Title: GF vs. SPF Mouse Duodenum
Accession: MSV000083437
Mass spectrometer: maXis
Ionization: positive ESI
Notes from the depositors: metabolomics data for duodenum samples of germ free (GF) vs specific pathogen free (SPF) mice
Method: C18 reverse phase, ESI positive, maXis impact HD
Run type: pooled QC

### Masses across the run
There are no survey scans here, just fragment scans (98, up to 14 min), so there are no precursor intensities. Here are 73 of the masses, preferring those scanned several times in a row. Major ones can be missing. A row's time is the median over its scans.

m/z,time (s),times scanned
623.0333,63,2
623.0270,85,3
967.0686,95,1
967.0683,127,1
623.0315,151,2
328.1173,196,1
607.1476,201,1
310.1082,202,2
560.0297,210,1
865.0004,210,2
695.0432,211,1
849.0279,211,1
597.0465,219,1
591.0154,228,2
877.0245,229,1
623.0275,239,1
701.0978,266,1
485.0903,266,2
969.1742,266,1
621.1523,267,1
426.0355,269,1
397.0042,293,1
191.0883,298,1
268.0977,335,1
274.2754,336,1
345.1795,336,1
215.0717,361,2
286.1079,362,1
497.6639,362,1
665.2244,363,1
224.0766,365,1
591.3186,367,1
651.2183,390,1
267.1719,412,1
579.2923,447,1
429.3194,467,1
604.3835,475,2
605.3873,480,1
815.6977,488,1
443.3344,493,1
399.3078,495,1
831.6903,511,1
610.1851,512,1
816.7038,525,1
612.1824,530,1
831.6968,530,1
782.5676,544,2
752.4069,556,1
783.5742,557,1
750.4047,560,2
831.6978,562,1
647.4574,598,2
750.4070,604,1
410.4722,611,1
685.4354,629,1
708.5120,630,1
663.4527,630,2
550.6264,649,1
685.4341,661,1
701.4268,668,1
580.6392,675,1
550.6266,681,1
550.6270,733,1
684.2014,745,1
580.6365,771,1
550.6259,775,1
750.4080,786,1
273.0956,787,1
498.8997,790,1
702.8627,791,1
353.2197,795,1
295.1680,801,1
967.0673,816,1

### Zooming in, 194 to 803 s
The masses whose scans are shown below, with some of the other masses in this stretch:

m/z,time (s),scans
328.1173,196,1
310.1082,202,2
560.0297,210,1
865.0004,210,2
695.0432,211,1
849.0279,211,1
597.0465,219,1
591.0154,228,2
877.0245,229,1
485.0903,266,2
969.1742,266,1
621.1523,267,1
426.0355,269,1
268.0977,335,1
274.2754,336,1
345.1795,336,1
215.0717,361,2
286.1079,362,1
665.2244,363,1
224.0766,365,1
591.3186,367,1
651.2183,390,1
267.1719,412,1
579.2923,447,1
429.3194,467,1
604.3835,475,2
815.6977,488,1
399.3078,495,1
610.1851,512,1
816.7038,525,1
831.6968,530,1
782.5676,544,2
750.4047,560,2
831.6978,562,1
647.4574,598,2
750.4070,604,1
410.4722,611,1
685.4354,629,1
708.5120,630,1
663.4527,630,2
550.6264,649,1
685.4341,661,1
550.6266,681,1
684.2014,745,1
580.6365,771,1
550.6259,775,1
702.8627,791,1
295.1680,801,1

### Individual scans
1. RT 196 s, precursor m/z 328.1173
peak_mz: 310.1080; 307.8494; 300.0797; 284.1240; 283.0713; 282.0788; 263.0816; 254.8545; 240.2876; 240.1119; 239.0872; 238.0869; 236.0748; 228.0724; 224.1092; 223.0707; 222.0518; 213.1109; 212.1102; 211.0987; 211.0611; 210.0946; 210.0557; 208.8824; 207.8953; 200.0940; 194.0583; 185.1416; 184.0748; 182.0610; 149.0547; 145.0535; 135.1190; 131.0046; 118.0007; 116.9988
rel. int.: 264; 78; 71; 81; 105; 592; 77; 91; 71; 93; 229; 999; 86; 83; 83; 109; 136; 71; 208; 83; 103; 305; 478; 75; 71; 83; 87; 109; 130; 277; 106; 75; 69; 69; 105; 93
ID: The ion is C18H18NO5+. This scan alone may not settle the call. Estimated probability 0.95.
Annotated peaks: 310.1080 C18H16NO4+ loss of H2O; 238.0869 C15H12NO2+ loss of C3H6O3; 222.0518 C11H10O5+•; 210.0557 C13H8NO2+; 184.0748 C12H10NO+; 182.0610 C12H8NO+

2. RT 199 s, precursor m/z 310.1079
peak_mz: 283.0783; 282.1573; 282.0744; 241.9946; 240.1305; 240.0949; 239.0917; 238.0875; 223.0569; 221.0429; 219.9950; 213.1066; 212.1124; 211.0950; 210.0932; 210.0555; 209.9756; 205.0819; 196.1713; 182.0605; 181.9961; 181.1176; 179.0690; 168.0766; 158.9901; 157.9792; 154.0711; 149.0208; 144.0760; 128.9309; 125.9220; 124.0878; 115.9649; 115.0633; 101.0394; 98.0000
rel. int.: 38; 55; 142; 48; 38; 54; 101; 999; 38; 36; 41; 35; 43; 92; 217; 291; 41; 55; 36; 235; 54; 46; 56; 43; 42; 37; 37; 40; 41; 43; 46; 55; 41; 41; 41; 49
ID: Ion formula probably C18H16NO4+. Another ion of the same compound would help confirm this.

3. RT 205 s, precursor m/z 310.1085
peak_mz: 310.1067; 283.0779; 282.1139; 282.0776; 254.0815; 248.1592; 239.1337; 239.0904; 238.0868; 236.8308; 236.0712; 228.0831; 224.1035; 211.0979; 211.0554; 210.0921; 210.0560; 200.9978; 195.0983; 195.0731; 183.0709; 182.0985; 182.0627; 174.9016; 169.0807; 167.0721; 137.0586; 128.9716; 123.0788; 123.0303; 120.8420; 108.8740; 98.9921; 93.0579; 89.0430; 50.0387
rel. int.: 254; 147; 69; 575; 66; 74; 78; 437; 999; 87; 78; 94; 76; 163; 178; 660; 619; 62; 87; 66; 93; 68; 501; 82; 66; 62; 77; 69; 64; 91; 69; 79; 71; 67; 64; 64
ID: Ion formula probably C18H16NO4+. This scan alone may not settle the call.

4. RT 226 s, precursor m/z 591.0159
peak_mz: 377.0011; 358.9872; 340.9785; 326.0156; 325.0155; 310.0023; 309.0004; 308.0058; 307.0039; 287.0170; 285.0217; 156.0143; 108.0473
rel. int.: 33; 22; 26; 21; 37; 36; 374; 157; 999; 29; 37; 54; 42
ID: The ion is C20H18Cl2N8NaO4S2+. Estimated probability 0.97. Likely class: Benzene and substituted derivatives.
Annotated peaks: 108.0473 C3H10NOS+

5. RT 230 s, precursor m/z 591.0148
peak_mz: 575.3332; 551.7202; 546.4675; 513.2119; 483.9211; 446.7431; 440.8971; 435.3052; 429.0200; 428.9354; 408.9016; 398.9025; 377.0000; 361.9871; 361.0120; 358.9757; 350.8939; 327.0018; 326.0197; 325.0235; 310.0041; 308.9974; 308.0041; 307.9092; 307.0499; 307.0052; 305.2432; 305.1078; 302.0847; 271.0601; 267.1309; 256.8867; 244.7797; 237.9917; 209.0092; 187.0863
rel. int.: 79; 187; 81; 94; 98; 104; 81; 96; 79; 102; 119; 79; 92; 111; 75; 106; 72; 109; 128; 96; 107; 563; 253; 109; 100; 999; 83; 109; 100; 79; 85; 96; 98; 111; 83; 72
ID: The ion is C20H18Cl2N8NaO4S2+. This scan alone may not settle the call. Estimated probability 0.94.
Annotated peaks: 267.1309 C9H15N8O2+

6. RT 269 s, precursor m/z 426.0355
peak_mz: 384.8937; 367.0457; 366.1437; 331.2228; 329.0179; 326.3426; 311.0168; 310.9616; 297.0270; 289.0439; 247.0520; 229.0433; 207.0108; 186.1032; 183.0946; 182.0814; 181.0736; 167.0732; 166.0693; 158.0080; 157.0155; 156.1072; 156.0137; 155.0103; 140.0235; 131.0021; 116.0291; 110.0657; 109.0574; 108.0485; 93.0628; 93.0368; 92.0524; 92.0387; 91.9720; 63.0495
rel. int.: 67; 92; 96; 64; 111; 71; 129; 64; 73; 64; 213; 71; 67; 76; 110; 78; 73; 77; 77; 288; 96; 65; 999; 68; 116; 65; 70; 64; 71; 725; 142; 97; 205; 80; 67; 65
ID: Ion formula probably C15H16N5O4S3+. Estimated probability 0.60.
Annotated peaks: 329.0179 C11H13N4O2S3+ loss of C4H3NO2; 311.0168 C12H11N2O4S2+; 310.9616 C11H7N2O3S3+; 297.0270 C14H9N4S2+; 247.0520 C10H9N5OS+•; 207.0108 C10H7O3S+; 186.1032 C11H12N3+; 182.0814 C9H12NO3+; 166.0693 C9H12NS+; 108.0485 C3H10NOS+; 93.0368 C3H9OS+; 92.0524 C3H10NS+

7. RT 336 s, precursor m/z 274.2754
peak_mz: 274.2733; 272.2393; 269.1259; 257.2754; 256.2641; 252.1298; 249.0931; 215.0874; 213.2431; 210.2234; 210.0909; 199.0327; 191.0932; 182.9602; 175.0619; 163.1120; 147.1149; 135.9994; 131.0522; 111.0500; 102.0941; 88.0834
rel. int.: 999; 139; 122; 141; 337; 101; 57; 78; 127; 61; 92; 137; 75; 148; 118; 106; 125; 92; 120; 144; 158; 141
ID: The ion is C16H36NO2+. This scan alone may not settle the call. Some main peaks are unassigned, so the spectrum may be mixed.

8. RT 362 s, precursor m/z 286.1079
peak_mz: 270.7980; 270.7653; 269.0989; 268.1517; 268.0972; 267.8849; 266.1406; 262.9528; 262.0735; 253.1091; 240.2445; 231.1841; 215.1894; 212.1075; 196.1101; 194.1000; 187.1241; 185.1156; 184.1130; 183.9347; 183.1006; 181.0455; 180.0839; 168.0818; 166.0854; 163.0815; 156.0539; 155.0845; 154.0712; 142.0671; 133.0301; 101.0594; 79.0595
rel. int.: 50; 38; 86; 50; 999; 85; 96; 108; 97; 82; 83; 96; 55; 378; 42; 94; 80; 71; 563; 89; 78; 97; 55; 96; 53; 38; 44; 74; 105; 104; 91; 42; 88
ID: C16H16NO4+; most likely C16H15NO4 as [M+H]+. No structure assigned. Estimated probability 0.79.
Ranked candidates for C16H15NO4 [M+H]+: Coumarin 343, O=C(O)c1cc2cc3c4c(c2oc1=O)CCCN4CCC3 49%; something else 51%
Annotated peaks: 268.0972 C16H14NO3+ loss of H2O; 212.1075 C14H14NO+ loss of C2H2O3; 184.1130 C13H14N+; 166.0854 C9H12NO2+; 101.0594 C5H9O2+

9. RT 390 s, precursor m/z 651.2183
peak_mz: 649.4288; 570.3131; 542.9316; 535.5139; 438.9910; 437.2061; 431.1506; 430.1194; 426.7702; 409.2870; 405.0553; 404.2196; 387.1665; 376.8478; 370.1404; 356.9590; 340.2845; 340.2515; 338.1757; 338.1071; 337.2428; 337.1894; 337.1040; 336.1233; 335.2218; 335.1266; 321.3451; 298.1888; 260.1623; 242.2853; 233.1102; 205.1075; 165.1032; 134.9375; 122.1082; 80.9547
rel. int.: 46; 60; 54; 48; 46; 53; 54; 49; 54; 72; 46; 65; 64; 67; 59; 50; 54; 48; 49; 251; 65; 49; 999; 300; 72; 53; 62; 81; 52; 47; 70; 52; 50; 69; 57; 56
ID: Ion formula probably C36H36NaO10+. Estimated probability 0.53.
Annotated peaks: 431.1506 C26H23O6+; 387.1665 C18H27O9+; 337.1040 C18H18NaO5+; 205.1075 C9H17O5+

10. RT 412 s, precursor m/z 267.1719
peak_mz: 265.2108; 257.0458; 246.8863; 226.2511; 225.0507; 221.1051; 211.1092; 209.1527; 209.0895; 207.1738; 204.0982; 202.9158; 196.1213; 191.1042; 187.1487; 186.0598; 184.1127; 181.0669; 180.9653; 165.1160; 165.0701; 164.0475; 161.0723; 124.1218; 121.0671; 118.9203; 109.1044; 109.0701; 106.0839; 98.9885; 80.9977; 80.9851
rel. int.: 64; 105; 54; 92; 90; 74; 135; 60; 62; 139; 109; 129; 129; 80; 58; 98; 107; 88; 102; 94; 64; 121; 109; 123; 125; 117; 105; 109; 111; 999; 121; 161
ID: Ion formula probably C12H28O4P+. Some main peaks are unassigned, so the spectrum may be mixed.

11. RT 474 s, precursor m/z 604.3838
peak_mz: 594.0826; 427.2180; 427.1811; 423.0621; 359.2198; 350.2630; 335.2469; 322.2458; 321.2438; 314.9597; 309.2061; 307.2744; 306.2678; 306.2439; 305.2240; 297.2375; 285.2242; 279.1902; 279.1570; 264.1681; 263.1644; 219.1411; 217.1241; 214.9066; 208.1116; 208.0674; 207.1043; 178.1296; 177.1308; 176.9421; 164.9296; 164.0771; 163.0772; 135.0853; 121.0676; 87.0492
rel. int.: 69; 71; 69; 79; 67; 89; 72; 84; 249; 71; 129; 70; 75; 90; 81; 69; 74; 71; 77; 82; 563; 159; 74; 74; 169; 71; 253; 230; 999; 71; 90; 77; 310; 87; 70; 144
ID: Ion formula probably C34H54NO8+. Some main peaks are unassigned, so the spectrum may be mixed.

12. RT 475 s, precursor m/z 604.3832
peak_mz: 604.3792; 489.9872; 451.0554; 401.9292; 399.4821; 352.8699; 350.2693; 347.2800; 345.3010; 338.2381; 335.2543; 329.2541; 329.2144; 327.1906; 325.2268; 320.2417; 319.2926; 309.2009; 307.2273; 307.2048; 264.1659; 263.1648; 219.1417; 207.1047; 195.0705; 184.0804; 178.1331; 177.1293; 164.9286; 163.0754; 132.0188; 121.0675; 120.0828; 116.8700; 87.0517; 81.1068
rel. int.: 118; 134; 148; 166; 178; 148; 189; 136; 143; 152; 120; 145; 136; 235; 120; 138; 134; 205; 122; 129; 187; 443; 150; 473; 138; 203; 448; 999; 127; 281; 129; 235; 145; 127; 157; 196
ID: Ion formula probably C34H54NO8+. This scan alone may not settle the call. Some main peaks are unassigned, so the spectrum may be mixed.

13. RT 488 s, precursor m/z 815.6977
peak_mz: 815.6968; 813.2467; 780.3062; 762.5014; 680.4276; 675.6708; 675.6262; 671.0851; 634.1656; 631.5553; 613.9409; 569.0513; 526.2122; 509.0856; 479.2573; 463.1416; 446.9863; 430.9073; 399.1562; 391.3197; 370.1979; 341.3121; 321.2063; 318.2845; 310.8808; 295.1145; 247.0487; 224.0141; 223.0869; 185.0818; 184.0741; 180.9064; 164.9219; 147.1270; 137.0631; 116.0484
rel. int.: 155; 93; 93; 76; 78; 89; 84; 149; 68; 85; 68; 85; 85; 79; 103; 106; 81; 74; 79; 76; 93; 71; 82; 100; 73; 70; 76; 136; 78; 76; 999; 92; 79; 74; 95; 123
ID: sphingomyelin; SM 42:1;O2; C47H95N2O6P; [M+H]+. Only the total of carbons and double bonds is known.
Annotated peaks: 815.6968 precursor; 631.5553 C36H76N2O4P+; 391.3197 C25H43O3+; 184.0741 C5H15NO4P+

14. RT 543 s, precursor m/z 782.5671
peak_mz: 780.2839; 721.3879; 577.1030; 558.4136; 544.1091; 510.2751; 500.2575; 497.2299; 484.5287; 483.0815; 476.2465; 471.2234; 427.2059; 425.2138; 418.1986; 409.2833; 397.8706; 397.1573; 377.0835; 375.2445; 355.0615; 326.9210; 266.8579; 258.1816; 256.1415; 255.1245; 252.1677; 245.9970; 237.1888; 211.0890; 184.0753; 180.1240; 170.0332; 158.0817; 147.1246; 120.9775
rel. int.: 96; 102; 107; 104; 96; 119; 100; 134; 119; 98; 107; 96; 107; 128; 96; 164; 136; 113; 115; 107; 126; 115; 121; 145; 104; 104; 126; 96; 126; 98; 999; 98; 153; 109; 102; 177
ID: Probably PC 36:4, C44H80NO8P, as [M+H]+. Estimated probability 0.75.
Annotated peaks: 510.2751 C27H43O7P+•; 418.1986 C19H33NO7P+; 409.2833 C23H39NO5+•; 255.1245 C16H17NO2+•; 184.0753 C12H10NO+; 180.1240 C7H18NO4+; 158.0817 C7H12NO3+

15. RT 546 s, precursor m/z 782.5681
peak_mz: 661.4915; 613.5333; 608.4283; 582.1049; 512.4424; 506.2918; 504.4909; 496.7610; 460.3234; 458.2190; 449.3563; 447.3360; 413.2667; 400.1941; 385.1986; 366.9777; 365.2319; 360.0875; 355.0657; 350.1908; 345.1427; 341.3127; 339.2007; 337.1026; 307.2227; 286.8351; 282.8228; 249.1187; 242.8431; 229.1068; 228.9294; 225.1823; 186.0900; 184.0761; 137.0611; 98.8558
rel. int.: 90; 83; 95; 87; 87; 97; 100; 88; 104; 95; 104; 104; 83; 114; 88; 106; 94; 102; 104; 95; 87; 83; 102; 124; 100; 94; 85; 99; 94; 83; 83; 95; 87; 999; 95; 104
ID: Probably PC 36:4, C44H80NO8P, as [M+H]+. Estimated probability 0.75.
Annotated peaks: 613.5333 C37H74O4P+; 608.4283 C31H63NO8P+; 447.3360 C27H45NO4+•; 385.1986 C16H34O8P+; 365.2319 C21H33O5+; 350.1908 C26H24N+; 229.1068 C11H17O5+; 186.0900 C5H17NO4P+; 184.0761 C12H10NO+

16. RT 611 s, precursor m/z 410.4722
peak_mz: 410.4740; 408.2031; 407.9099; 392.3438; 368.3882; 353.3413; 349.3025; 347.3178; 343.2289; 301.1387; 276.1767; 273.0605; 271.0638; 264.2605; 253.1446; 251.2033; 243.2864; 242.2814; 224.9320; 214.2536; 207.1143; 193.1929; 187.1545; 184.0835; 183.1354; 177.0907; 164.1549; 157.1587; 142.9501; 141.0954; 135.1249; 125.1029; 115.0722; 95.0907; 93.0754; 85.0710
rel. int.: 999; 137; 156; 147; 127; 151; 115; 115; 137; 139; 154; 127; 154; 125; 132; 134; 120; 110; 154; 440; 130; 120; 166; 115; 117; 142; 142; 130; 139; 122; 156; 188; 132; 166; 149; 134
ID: Ion formula probably C28H60N+. Some main peaks are unassigned, so the spectrum may be mixed.

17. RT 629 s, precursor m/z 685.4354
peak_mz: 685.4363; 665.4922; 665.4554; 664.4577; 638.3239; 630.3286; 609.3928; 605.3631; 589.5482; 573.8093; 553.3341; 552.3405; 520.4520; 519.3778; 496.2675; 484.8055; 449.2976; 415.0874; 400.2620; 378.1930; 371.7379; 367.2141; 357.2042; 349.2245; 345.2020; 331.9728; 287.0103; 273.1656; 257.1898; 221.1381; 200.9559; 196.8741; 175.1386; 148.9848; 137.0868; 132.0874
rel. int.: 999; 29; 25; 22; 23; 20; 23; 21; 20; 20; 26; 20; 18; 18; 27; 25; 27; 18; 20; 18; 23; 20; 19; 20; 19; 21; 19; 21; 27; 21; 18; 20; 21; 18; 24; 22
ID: The ion is C42H63NaO4P+. Another ion of the same compound would help confirm this.

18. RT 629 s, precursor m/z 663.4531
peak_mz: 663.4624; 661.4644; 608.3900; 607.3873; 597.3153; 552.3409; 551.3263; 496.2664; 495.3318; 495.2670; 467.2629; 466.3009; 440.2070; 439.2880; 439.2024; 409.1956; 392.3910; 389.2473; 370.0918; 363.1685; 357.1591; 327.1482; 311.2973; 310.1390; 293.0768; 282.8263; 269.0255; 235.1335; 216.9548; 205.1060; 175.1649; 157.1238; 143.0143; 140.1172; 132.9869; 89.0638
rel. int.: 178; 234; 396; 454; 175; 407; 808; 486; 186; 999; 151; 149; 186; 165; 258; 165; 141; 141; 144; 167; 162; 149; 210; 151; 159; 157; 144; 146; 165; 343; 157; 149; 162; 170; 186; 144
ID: [M+H]+ of C42H63O4P; a weak lead is Tris(2,4-di-tert-butylphenyl)phosphate, CC(C)(C)c1ccc(OP(=O)(Oc2ccc(C(C)(C)C)cc2C(C)(C)C)Oc2ccc(C(C)(C)C)cc2C(C)(C)C)c(C(C)(C)C)c1 or something close to it.

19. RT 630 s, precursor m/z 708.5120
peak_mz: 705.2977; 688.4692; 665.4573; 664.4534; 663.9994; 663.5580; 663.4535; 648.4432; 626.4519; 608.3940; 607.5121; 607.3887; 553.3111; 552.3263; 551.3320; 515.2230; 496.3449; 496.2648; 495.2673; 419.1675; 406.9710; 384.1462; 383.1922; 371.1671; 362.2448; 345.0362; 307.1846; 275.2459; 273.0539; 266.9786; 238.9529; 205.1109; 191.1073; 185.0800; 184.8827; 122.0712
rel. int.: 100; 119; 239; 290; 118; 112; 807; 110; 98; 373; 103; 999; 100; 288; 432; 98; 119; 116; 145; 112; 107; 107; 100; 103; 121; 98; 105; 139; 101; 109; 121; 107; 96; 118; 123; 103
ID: Neutral losses: C2H7N to 663.4535. By mass alone: 122.0712 C6H8N3+. No formula scored well. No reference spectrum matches.

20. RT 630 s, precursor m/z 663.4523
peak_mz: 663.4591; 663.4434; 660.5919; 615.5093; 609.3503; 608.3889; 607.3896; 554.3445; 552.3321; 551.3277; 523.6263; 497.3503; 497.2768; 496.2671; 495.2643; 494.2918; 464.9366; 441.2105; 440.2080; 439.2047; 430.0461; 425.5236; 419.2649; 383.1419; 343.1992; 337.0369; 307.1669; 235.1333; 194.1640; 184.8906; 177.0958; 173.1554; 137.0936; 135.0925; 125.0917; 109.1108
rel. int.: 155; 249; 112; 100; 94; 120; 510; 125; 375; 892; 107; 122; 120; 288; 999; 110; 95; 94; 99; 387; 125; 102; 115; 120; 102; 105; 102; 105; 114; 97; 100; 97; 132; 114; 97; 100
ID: Likely Tris(2,4-di-tert-butylphenyl)phosphate, CC(C)(C)c1ccc(OP(=O)(Oc2ccc(C(C)(C)C)cc2C(C)(C)C)Oc2ccc(C(C)(C)C)cc2C(C)(C)C)c(C(C)(C)C)c1 or a close isomer (C42H63O4P, [M+H]+). Estimated probability 0.75. Likely class: Organic phosphoric acids and derivatives.
Ranked candidates for C42H63O4P [M+H]+: Tris(2,4-di-tert-butylphenyl)phosphate, CC(C)(C)c1ccc(OP(=O)(Oc2ccc(C(C)(C)C)cc2C(C)(C)C)Oc2ccc(C(C)(C)C)cc2C(C)(C)C)c(C(C)(C)C)c1 43%; tris(2,6-ditert-butylphenyl) phosphate, CC(C)(C)c1cccc(C(C)(C)C)c1OP(=O)(Oc1c(C(C)(C)C)cccc1C(C)(C)C)Oc1c(C(C)(C)C)cccc1C(C)(C)C 5%; something else 52%
Annotated peaks: 663.4591 precursor; 607.3896 C38H56O4P+ loss of C4H8; 551.3277 C34H48O4P+; 495.2643 C30H40O4P+; 439.2047 C26H32O4P+; 383.1419 C22H24O4P+

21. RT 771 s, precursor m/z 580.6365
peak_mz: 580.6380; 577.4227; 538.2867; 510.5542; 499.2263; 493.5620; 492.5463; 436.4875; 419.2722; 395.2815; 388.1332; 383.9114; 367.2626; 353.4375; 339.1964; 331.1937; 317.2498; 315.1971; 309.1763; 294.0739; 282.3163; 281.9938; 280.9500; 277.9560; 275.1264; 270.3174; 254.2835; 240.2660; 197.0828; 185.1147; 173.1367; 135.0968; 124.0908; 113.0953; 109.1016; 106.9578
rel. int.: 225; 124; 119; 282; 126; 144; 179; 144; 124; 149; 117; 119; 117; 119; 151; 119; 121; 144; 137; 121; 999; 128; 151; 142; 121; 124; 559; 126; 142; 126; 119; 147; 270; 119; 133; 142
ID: By mass alone: 109.1016 C8H13+. Formula candidates: C39H82NO+, score 0.13. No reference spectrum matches.

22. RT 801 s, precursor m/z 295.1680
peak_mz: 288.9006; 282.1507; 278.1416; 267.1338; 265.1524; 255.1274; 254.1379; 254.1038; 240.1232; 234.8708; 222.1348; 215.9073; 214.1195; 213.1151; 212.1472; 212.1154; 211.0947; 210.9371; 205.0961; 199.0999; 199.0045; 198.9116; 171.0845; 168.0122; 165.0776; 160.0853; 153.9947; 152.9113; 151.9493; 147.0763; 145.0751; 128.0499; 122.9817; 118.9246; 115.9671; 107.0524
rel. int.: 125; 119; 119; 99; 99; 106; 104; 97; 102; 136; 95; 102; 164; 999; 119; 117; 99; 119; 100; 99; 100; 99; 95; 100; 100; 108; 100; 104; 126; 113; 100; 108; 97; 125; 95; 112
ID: Neutral losses: NH3 to 278.1416. By mass alone: 147.0763 C5H11N2O3+. No formula scored well. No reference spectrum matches.

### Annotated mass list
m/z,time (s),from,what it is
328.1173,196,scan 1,probably C18H18NO5+
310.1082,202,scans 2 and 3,tentatively C18H16NO4+
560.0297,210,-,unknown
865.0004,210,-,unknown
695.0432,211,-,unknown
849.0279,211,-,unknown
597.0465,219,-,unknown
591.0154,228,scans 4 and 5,C20H18Cl2N8NaO4S2+
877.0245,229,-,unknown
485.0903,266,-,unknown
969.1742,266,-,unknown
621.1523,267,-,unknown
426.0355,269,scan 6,tentatively C15H16N5O4S3+
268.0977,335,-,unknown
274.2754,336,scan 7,probably C16H36NO2+ (the spectrum may be mixed)
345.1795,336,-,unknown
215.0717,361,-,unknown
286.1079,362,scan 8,probably C16H15NO4 [M+H]+
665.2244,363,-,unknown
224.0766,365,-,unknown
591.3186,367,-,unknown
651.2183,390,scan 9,tentatively C36H36NaO10+
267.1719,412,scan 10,tentatively C12H28O4P+ (the spectrum may be mixed)
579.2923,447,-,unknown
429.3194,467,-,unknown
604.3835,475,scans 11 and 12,tentatively C34H54NO8+ (the spectrum may be mixed)
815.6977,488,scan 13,"SM 42:1;O2, C47H95N2O6P [M+H]+"
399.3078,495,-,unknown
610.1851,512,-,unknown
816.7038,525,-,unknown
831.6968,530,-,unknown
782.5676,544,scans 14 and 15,"likely PC 36:4, C44H80NO8P [M+H]+"
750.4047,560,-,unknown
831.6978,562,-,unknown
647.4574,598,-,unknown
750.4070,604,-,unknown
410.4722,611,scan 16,tentatively C28H60N+ (the spectrum may be mixed)
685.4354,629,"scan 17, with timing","probably [M+Na]+ of the molecule that gives 663.4527 (likely Tris(2,4-di-tert-butylphenyl)phosphate or an isomer), usually a lab contaminant"
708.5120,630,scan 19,unknown
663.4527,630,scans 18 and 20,"likely Tris(2,4-di-tert-butylphenyl)phosphate or an isomer, C42H63O4P [M+H]+, usually a lab contaminant"
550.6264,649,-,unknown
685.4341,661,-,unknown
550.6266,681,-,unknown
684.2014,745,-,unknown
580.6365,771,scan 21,unknown
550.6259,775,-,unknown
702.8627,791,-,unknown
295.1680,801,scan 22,unknown

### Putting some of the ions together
- At 630 s, 2 masses probably come from one molecule, likely Tris(2,4-di-tert-butylphenyl)phosphate or an isomer (C42H63O4P), usually a lab contaminant: 663.4527 [M+H]+ and 685.4354 [M+Na]+.